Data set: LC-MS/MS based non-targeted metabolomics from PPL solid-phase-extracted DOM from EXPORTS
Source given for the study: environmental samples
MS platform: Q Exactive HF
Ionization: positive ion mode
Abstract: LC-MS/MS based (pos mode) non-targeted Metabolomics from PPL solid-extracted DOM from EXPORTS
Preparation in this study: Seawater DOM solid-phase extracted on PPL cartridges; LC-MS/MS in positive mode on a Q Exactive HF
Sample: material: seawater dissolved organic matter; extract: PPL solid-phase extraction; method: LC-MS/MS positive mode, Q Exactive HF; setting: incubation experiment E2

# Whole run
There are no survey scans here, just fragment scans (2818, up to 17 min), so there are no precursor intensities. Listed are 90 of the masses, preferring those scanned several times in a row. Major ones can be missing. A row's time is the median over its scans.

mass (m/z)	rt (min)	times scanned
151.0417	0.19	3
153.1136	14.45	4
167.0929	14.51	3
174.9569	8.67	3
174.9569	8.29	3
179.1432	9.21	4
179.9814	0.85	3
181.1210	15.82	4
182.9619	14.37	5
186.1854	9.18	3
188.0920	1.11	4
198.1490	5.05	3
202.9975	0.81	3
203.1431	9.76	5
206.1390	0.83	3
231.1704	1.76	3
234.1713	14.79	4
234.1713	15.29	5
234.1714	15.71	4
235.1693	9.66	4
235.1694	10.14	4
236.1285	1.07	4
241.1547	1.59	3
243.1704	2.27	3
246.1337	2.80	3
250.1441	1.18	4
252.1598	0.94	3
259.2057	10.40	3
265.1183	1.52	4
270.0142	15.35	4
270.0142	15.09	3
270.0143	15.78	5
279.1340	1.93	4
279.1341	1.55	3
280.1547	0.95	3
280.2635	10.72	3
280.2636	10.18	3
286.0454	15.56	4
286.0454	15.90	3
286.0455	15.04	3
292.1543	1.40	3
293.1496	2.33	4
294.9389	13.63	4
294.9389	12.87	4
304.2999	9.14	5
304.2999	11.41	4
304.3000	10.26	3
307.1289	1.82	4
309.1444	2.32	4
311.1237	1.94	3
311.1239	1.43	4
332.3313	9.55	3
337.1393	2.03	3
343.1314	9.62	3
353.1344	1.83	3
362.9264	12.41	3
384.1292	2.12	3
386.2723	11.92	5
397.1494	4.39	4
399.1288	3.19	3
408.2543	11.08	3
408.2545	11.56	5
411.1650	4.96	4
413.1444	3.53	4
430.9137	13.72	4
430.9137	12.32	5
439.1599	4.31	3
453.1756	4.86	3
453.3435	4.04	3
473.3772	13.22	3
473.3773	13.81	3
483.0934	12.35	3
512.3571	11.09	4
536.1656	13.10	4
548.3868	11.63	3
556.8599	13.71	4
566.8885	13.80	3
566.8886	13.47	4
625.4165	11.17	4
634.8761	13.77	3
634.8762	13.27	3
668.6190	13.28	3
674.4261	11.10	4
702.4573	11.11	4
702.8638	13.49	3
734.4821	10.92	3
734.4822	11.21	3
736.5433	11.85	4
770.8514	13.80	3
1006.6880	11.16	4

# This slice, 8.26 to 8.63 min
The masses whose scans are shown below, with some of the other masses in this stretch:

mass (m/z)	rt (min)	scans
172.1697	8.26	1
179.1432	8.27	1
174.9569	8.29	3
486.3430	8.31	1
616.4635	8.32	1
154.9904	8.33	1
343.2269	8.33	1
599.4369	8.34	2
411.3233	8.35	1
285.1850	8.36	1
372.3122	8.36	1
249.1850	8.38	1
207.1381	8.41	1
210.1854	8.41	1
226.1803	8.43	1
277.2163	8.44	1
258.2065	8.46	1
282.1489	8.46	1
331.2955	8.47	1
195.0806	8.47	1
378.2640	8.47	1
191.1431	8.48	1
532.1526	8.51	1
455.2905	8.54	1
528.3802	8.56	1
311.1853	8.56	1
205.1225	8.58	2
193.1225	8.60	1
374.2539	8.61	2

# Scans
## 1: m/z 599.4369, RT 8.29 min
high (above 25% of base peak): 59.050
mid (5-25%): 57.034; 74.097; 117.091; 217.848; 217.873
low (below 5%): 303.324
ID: Fragment formulas: 117.091 C6H13O2+, 59.050 C3H7O+. [M+H]+ of C30H62O11; probably PPG (10), CC(O)COC(C)COC(C)COC(C)COC(C)COC(C)COC(C)COC(C)COC(C)COC(C)CO or a near isomer. Class: Organooxygen compounds.
Structure candidates for C30H62O11 [M+H]+, most likely first:
  PPG (10), CC(O)COC(C)COC(C)COC(C)COC(C)COC(C)COC(C)COC(C)COC(C)COC(C)CO (45%)
  CC(O)COC(C)COC(C)COC(C)COC(C)COCC(C)OCC(C)OCC(C)OCC(C)OCC(C)O (11%)
  not listed (44%)

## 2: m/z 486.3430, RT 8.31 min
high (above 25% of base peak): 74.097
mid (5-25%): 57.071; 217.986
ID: Ranked ion formulas (unconfirmed): C26H48NO7+, score 0.51. If C26H48NO7+: fragments: 74.097 C4H12N+, 57.071 C4H9+.

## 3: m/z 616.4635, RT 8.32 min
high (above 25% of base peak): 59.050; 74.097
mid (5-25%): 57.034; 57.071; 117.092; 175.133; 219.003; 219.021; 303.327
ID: Comes out with scan 1, and together they fit one molecule, C30H62O11, as [M+H]+ there and [M+NH4]+ here. So this ion is probably C30H66NO11+.

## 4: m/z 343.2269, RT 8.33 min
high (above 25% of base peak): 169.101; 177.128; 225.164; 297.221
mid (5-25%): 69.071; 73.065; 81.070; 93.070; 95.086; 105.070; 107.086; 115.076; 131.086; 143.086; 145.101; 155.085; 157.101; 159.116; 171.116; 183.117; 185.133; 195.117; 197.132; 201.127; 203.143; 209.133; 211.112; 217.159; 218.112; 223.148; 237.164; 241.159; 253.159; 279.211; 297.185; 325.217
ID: Assigned ions: 241.159 C17H21O+, 225.164 C17H21+, 177.128 C12H17O+, 169.101 C13H13+. Ion formula C22H31O3+; adduct and structure open.

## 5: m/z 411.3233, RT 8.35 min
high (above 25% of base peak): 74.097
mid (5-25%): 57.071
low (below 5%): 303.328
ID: Ranked ion formulas (unconfirmed): C23H43N2O4+, score 0.26. Fragments with one fitting formula: 74.097 C4H12N+, 57.071 C4H9+.

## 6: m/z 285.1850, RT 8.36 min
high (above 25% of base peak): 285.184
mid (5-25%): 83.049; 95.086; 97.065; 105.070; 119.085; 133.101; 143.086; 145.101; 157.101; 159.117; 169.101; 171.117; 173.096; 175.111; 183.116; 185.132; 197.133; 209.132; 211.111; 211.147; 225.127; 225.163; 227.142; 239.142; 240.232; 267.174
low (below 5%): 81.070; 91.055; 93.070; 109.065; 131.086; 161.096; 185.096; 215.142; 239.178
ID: Assigned ions: 197.133 C15H17+, 157.101 C12H13+, 133.101 C10H13+. Ion formula C19H25O2+; adduct and structure open.
Structure candidates, most likely first:
  Androsta-4,6-diene-3,17-dione, CC12CCC3C(C=CC4=CC(=O)CCC43C)C1CCC2=O as [M+H]+ (25%)
  6beta-hydroxyandrost-4-ene-3,17-dione, CC12CCC3C(CC(O)C4=CC(=O)CCC43C)C1CCC2=O as [M+H-H2O]+ (4%)
  CC12CCC3C4(C)CCC(=O)C=C4CCC3(O)C1CCC2=O as [M+H-H2O]+ (3%)
  not listed (68%)

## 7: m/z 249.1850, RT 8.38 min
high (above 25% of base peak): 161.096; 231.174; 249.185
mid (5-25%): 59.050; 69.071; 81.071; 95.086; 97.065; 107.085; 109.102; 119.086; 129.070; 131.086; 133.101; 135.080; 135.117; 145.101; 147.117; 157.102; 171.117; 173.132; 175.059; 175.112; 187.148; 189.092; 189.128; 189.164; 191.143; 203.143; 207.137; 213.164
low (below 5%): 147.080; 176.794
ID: Fragment formulas: 231.174 C16H23O+, 189.164 C14H21+, 189.128 C13H17O+, 161.096 C11H13O+, 133.101 C10H13+, 59.050 C3H7O+. C16H25O2+; most likely C16H24O2 as [M+H]+. No structure assigned.

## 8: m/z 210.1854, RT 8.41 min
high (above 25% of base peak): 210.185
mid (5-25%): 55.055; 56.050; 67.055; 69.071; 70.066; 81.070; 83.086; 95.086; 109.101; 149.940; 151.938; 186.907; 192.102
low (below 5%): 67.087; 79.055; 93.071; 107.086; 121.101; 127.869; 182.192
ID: Assigned ions: 95.086 C7H11+, 81.070 C6H9+. Ion formula C13H24NO+; adduct and structure open.

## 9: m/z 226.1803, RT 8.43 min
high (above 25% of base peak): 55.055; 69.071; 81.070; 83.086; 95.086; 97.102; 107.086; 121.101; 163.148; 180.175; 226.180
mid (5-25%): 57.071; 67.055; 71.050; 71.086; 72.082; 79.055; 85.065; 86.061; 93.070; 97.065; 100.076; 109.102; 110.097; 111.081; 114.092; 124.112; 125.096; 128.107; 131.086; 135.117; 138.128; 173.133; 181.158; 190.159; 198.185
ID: Fragment formulas: 180.175 C12H22N+, 83.086 C6H11+. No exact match. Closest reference: FA 13:1;O2 ([M+H-H2O]+ 227.1642), shifted by -0.9840 (+HN -O). 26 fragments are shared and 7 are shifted. That gives C13H24NO2+. Reads as O replaced by NH (such as acid to amide). The scaffold is a hypothesis.

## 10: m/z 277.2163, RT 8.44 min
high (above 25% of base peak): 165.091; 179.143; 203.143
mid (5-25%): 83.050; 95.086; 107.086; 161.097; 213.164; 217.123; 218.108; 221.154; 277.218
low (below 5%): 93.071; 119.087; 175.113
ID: Assigned product ions: 179.143 C12H19O+, 165.091 C10H13O2+. Ion formula C18H29O2+; adduct and structure open.

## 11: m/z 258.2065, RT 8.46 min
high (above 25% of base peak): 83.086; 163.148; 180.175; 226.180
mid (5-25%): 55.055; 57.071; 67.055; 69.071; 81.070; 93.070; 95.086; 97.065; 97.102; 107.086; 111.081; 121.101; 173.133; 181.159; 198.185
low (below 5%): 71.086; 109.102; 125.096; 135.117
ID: Assigned product ions: 226.180 C13H24NO2+, 180.175 C12H22N+, 163.148 C12H19+. C14H28NO3+; most likely C14H27NO3 as [M+H]+. No structure assigned. Class: Fatty Acyls.
Structure candidates for C14H27NO3 [M+H]+, most likely first:
  COC(=O)CCCCCCCCCCCC(N)=O (in silico) (9%)
  14-amino-14-oxotetradecanoic acid, NC(=O)CCCCCCCCCCCCC(=O)O (in silico) (3%)
  not listed (88%)

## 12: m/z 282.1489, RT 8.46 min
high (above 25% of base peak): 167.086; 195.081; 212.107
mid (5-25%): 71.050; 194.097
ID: Assigned ions: 195.081 C14H11O+, 167.086 C13H11+. C18H20NO2+; most likely C18H19NO2 as [M+H]+. No structure assigned.
Structure candidates for C18H19NO2 [M+H]+, most likely first:
  CCCC(=O)NC(C(=O)c1ccccc1)c1ccccc1 (in silico) (7%)
  2-methyl-N-(2-oxo-1,2-diphenylethyl)propanamide, CC(C)C(=O)NC(C(=O)c1ccccc1)c1ccccc1 (5%)
  not listed (88%)

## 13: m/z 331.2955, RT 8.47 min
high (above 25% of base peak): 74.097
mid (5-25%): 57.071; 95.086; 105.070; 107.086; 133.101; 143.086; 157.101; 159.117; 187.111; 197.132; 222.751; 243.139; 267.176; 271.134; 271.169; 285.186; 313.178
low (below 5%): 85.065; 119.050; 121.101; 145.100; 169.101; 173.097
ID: Tentative composition C18H39N2O3+. This ion alone may not settle the call.

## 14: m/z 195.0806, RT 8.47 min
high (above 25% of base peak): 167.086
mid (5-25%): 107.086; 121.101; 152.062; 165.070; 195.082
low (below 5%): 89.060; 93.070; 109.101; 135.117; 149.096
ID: Peaks explained: 167.086 C13H11+, 165.070 C13H9+. Ion formula C14H11O+; adduct and structure open.

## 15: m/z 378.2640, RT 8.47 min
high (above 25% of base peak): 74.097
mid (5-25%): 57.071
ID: Fragment formulas: 74.097 C4H12N+, 57.071 C4H9+. Ion formula C22H36NO4+; adduct and structure open.
Structure candidates for C22H35NO4 [M+H]+, most likely first:
  4-[11-(butylamino)-11-oxoundecoxy]benzoic acid, CCCCNC(=O)CCCCCCCCCCOc1ccc(C(=O)O)cc1 (15%)
  not listed (85%)

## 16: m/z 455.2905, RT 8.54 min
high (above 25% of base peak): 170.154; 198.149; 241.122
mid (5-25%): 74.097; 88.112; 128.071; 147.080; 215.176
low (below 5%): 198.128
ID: Fragment formulas: 198.149 C11H20NO2+, 170.154 C10H20NO+. Tentative composition C27H39N2O4+.

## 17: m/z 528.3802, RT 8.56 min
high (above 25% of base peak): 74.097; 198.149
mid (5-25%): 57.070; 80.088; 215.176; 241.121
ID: Fragments with one fitting formula: 74.097 C4H12N+, 57.070 C4H9+.

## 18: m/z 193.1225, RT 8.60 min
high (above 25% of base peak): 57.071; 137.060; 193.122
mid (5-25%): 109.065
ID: Assigned product ions: 137.060 C8H9O2+, 57.071 C4H9+. C12H17O2+; most likely C12H16O2 as [M+H]+. No structure assigned. Class: Benzene and substituted derivatives.
Structure candidates for C12H16O2 [M+H]+, most likely first:
  3-tert-butyl-4-methoxybenzaldehyde, COc1ccc(C=O)cc1C(C)(C)C (10%)
  5-tert-butyl-2-methoxybenzaldehyde, COc1ccc(C(C)(C)C)cc1C=O (5%)
  not listed (85%)

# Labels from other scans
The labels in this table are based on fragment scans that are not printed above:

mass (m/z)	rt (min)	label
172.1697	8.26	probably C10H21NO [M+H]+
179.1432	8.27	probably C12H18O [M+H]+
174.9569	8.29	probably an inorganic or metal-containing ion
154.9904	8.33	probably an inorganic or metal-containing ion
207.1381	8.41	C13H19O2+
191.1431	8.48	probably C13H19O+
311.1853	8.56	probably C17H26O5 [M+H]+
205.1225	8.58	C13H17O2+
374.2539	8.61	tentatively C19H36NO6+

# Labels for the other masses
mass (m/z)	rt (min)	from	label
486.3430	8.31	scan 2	unknown
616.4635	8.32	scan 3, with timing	probably [M+NH4]+ of the molecule that gives 599.4369 (likely PPG (10) or an isomer), usually a lab contaminant
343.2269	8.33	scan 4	C22H31O3+
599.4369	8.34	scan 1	likely PPG (10) or an isomer, C30H62O11 [M+H]+, usually a lab contaminant
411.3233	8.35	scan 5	unknown
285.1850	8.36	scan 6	C19H25O2+
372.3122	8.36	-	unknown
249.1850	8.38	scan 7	probably C16H24O2 [M+H]+
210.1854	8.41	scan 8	C13H24NO+
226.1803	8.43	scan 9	C13H24NO2+
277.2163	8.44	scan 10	C18H29O2+
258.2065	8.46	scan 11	probably C14H27NO3 [M+H]+
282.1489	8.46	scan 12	probably C18H19NO2 [M+H]+
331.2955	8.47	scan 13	tentatively C18H39N2O3+
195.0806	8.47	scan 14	C14H11O+
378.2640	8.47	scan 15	C22H36NO4+
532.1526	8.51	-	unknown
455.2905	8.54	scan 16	tentatively C27H39N2O4+
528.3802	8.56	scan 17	unknown
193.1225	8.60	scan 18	probably C12H16O2 [M+H]+

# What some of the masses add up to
- At 8.34 min, 2 masses probably come from one molecule, likely PPG (10) or an isomer (C30H62O11), usually a lab contaminant: 599.4369 [M+H]+ and 616.4635 [M+NH4]+.